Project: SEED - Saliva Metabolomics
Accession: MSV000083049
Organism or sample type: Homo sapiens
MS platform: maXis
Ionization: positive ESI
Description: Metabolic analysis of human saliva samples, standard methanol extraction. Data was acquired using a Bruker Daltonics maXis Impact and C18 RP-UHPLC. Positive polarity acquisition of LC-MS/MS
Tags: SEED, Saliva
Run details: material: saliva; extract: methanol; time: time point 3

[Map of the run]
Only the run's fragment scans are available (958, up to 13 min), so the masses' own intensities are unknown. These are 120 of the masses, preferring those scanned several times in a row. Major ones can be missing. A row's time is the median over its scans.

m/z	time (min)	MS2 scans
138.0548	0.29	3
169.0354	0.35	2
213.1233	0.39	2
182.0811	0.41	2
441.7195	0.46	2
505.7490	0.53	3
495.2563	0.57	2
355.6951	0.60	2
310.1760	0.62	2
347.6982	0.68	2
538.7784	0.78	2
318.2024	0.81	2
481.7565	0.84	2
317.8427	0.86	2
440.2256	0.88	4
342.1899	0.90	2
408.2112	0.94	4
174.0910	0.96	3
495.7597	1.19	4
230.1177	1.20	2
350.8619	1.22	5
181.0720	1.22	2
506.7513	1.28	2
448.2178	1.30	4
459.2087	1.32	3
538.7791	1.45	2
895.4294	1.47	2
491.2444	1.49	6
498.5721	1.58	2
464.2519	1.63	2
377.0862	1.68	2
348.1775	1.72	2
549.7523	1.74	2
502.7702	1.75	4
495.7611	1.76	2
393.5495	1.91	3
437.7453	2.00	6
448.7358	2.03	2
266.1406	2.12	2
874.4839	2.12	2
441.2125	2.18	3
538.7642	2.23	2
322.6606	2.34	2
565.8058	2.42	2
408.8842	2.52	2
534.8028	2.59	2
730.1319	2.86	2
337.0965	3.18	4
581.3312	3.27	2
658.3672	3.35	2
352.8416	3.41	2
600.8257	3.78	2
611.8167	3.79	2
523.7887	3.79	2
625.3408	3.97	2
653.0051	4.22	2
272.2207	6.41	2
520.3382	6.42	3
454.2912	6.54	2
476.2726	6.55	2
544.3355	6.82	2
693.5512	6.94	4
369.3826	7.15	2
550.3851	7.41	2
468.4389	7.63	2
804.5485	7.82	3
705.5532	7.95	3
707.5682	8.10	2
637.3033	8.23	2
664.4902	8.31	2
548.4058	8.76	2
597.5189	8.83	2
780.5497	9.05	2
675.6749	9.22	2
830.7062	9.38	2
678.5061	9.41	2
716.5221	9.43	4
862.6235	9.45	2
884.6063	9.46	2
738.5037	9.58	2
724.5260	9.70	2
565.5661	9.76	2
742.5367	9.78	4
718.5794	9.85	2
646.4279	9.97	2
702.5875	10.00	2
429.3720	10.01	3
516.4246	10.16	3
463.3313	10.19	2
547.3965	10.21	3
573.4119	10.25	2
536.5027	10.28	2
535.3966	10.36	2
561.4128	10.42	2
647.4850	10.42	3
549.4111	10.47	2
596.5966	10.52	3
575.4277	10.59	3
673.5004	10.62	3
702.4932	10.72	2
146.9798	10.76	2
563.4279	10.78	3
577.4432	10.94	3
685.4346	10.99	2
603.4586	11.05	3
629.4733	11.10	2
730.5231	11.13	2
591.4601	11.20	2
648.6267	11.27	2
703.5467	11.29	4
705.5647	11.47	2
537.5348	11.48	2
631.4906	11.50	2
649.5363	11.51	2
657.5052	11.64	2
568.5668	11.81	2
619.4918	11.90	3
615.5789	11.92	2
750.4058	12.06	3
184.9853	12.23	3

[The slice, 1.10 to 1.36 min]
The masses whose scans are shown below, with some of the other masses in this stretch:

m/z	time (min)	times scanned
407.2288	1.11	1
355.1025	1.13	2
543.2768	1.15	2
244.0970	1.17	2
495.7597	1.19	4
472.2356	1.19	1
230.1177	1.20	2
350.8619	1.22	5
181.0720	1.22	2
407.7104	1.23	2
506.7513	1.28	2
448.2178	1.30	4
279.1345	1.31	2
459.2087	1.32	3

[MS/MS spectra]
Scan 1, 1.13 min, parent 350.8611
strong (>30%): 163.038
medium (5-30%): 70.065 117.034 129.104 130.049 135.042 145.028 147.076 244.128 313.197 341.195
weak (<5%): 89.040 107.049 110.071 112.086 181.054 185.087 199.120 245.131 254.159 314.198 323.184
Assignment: Small ions: 130.049 C5H8NO3+, 70.065 C4H8N+.

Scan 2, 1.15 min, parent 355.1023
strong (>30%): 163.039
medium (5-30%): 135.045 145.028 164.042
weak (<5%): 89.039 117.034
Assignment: [M+H]+, C16H18O9, c1c(C=CC(=O)OC2CC(O)(C(=O)O)CC(O)C2O)ccc(O)c1O, Chlorogenic Acid [level 2] Alternative with the same formula: Cryptochlorogenic acid (O=C(C=Cc1ccc(O)c(O)c1)OC1C(O)CC(O)(C(=O)O)CC1O).
Peak formulas, by exact mass: 89.039 C7H5+; 117.034 C8H5O+; 135.045 C8H7O2+; 145.028 C9H5O2+; 163.039 C9H7O3+

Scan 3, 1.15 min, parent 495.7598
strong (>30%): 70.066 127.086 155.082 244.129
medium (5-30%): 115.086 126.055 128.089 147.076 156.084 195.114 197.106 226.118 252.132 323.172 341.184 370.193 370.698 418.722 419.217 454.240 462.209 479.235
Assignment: Small ions: 126.055 C6H8NO2+, 115.086 C5H11N2O+, 70.066 C4H8N+. Possible markers: 70.066 (proline immonium).

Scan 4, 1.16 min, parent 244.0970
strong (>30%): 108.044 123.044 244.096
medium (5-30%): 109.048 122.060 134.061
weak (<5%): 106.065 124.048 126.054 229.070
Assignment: C14H14NO3+; most likely C14H13NO3 as [M+H]+. No structure assigned. Confidence 0.82.
Peak formulas, by exact mass: 108.044 C6H6NO+; 122.060 C7H8NO+; 123.044 C7H7O2+; 244.096 C14H14NO3+ (precursor)

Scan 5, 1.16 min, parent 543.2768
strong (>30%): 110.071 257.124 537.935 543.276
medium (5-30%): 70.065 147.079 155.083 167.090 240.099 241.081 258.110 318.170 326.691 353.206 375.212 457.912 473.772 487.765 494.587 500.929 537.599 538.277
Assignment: Small ions: 70.065 C4H8N+.

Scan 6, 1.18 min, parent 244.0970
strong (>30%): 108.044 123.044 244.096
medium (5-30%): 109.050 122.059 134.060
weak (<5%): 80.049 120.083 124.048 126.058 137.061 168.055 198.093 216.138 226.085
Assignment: C14H14NO3+; most likely C14H13NO3 as [M+H]+. No structure assigned. Confidence 0.81.
Peak formulas, by exact mass: 108.044 C6H6NO+; 122.059 C7H8NO+; 123.044 C7H7O2+; 134.060 C8H8NO+; 244.096 C14H14NO3+ (precursor)

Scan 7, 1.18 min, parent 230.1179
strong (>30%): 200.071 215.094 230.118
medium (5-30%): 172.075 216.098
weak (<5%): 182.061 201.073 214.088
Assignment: C14H16NO2+; most likely C14H15NO2 as [M+H]+. No structure assigned. Confidence 0.98.
Peak formulas, by exact mass: 172.075 C11H10NO+ (C3H6O lost); 200.071 C12H10NO2+ (C2H6 lost); 215.094 C13H13NO2+•; 230.118 C14H16NO2+ (precursor)

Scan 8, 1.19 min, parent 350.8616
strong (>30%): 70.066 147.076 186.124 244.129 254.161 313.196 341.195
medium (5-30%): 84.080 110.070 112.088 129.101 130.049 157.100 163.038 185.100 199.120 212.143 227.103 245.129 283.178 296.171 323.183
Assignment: Small ions: 130.049 C5H8NO3+, 84.080 C5H10N+, 70.066 C4H8N+. Possible markers: 70.066 (proline immonium).

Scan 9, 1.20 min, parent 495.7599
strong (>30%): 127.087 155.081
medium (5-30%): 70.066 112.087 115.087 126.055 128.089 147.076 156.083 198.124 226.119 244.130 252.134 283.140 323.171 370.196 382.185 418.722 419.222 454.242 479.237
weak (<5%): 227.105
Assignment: Small ions: 127.087 C6H11N2O+, 126.055 C6H8NO2+, 115.087 C5H11N2O+, 70.066 C4H8N+. Possible markers: 70.066 (proline immonium).

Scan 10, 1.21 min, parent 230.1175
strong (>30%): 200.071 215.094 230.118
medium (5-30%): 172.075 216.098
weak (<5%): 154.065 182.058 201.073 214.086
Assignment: C14H16NO2+; most likely C14H15NO2 as [M+H]+. No structure assigned. Confidence 0.98.
Peak formulas, by exact mass: 172.075 C11H10NO+ (C3H6O lost); 200.071 C12H10NO2+ (C2H6 lost); 215.094 C13H13NO2+•; 230.118 C14H16NO2+ (precursor)

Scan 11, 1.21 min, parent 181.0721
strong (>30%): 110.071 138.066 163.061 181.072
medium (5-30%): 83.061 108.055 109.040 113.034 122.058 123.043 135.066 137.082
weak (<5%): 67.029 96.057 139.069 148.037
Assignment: Neutral formula C7H8N4O2 ([M+H]+); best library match Theobromine, SMILES c1(=O)[nH]c(=O)n(C)c2ncn(C)c12. Belongs to Organoheterocyclic compounds / Imidazopyrimidines.
Peak formulas, by exact mass: 67.029 C3H3N2+; 83.061 C4H7N2+ (C3H2N2O2 lost); 108.055 C5H6N3+ (C2H3NO2 lost); 109.040 C5H5N2O+ (C2H4N2O lost); 110.071 C5H8N3+ (C2HNO2 lost); 113.034 C4H5N2O2+ (C3H4N2 lost); 122.058 C5H6N4+•; 123.043 C5H5N3O+•; 135.066 C6H7N4+ (CH2O2 lost); 137.082 C6H9N4+ (CO2 lost); 138.066 C6H8N3O+ (HNCO lost); 163.061 C7H7N4O+ (H2O lost); 181.072 C7H9N4O2+ (precursor)

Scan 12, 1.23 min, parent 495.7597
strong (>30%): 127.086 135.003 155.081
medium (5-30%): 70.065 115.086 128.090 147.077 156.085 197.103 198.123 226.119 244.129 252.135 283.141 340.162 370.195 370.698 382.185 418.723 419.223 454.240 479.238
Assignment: Small ions: 127.086 C6H11N2O+, 115.086 C5H11N2O+, 70.065 C4H8N+. Possible markers: 70.065 (proline immonium).

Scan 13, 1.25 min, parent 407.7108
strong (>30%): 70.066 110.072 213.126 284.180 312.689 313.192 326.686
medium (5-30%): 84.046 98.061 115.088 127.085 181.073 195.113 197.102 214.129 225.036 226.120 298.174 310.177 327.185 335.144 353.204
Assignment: Small ions: 70.066 C4H8N+. Possible markers: 70.066 (proline immonium).

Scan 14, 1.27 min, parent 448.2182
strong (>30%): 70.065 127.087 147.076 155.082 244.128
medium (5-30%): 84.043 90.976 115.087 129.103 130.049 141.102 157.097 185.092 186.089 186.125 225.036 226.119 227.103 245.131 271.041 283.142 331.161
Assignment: Small ions: 130.049 C5H8NO3+, 127.087 C6H11N2O+, 115.087 C5H11N2O+, 84.043 C4H6NO+, 70.065 C4H8N+. Possible markers: 70.065 (proline immonium). Candidate ion formulas, none certain: C21H30N5O6+ 0.10.

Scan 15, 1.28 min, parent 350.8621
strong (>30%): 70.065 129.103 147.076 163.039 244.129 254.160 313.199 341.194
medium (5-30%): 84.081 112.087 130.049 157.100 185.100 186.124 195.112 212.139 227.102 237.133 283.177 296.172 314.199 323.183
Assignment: Small ions: 130.049 C5H8NO3+, 129.103 C6H13N2O+, 84.081 C5H10N+, 70.065 C4H8N+. Possible markers: 84.081 (lysine or pipecolate immonium), 70.065 (proline immonium).

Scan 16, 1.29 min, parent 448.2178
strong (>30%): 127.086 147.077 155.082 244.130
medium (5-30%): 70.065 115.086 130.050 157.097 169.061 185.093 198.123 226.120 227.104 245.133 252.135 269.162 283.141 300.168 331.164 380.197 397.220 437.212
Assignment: Best ion formula, uncertain: C21H30N5O6+. Another ion of the same compound would help confirm this. Confidence 0.80.
Peak formulas, by exact mass: 70.065 C4H8N+; 115.086 C5H11N2O+; 127.086 C6H11N2O+; 130.050 C5H8NO3+; 147.077 C5H11N2O3+; 155.082 C7H11N2O2+; 157.097 C7H13N2O2+; 169.061 C7H9N2O3+; 185.093 C11H11N3+•; 198.123 C9H16N3O2+; 227.104 C13H13N3O+•; 331.164 C18H23N2O4+

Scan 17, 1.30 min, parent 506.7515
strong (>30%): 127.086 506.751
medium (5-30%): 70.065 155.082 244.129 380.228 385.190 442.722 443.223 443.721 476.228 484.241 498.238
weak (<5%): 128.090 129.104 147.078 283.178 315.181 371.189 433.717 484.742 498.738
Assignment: Small ions: 70.065 C4H8N+. Possible markers: 70.065 (proline immonium).

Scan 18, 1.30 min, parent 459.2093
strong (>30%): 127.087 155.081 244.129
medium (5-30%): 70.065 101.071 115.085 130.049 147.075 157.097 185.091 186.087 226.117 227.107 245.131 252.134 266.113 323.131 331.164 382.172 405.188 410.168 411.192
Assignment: Small ions: 147.075 C5H11N2O3+, 130.049 C5H8NO3+, 127.087 C6H11N2O+, 115.085 C5H11N2O+, 101.071 C4H9N2O+, 70.065 C4H8N+. Possible markers: 70.065 (proline immonium).

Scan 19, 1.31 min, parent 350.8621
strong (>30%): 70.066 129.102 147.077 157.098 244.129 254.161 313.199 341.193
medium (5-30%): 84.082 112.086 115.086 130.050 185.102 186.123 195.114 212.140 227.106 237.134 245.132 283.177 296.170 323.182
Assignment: Small ions: 130.050 C5H8NO3+, 129.102 C6H13N2O+, 115.086 C5H11N2O+, 112.086 C5H10N3+, 84.082 C5H10N+, 70.066 C4H8N+. Possible markers: 84.082 (lysine or pipecolate immonium), 70.066 (proline immonium).

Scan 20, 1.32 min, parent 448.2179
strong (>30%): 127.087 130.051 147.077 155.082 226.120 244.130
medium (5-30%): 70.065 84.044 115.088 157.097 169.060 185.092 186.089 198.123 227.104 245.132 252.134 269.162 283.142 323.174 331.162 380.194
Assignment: Best ion formula, uncertain: C21H30N5O6+. Another ion of the same compound would help confirm this. Confidence 0.76.
Peak formulas, by exact mass: 70.065 C4H8N+; 84.044 C4H6NO+; 127.087 C6H11N2O+; 147.077 C5H11N2O3+; 155.082 C7H11N2O2+; 157.097 C7H13N2O2+; 169.060 C7H9N2O3+; 185.092 C8H13N2O3+; 198.123 C9H16N3O2+; 227.104 C13H13N3O+•; 252.134 C12H18N3O3+; 323.174 C20H23N2O2+; 331.162 C13H23N4O6+

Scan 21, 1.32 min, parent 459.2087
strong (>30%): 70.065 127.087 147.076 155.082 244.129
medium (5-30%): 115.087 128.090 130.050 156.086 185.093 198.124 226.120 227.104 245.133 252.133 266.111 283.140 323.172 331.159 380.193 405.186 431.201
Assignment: Small ions: 130.050 C5H8NO3+, 127.087 C6H11N2O+, 115.087 C5H11N2O+, 70.065 C4H8N+. Possible markers: 70.065 (proline immonium).

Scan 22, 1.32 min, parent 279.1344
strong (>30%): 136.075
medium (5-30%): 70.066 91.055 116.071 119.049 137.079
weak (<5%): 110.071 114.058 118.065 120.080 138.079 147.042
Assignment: Formula C14H18N2O4, ion [M+H]+. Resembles tyrosyl-proline (c1cc(O)ccc1CC(N)C(=O)N1CCCC1C(=O)O) but not peak for peak; possibly an isomer.
Peak formulas, by exact mass: 91.055 C7H7+; 116.071 C5H10NO2+; 118.065 C8H8N+; 119.049 C8H7O+; 136.075 C8H10NO+

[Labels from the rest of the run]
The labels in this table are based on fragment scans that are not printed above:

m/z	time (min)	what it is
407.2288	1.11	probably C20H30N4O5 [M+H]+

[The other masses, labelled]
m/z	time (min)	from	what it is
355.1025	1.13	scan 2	putatively Chlorogenic Acid or an isomer, C16H18O9 [M+H]+
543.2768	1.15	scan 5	not assigned
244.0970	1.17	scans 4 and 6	probably C14H13NO3 [M+H]+
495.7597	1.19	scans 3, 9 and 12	not assigned
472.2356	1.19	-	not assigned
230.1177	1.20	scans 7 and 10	probably C14H15NO2 [M+H]+
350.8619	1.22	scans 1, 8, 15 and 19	not assigned
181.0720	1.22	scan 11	putatively Theobromine, C7H8N4O2 [M+H]+
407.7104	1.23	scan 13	not assigned
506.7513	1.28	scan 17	not assigned
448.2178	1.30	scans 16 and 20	tentatively C21H30N5O6+
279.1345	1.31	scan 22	tentatively tyrosyl-proline or an isomer, C14H18N2O4 [M+H]+
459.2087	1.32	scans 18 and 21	not assigned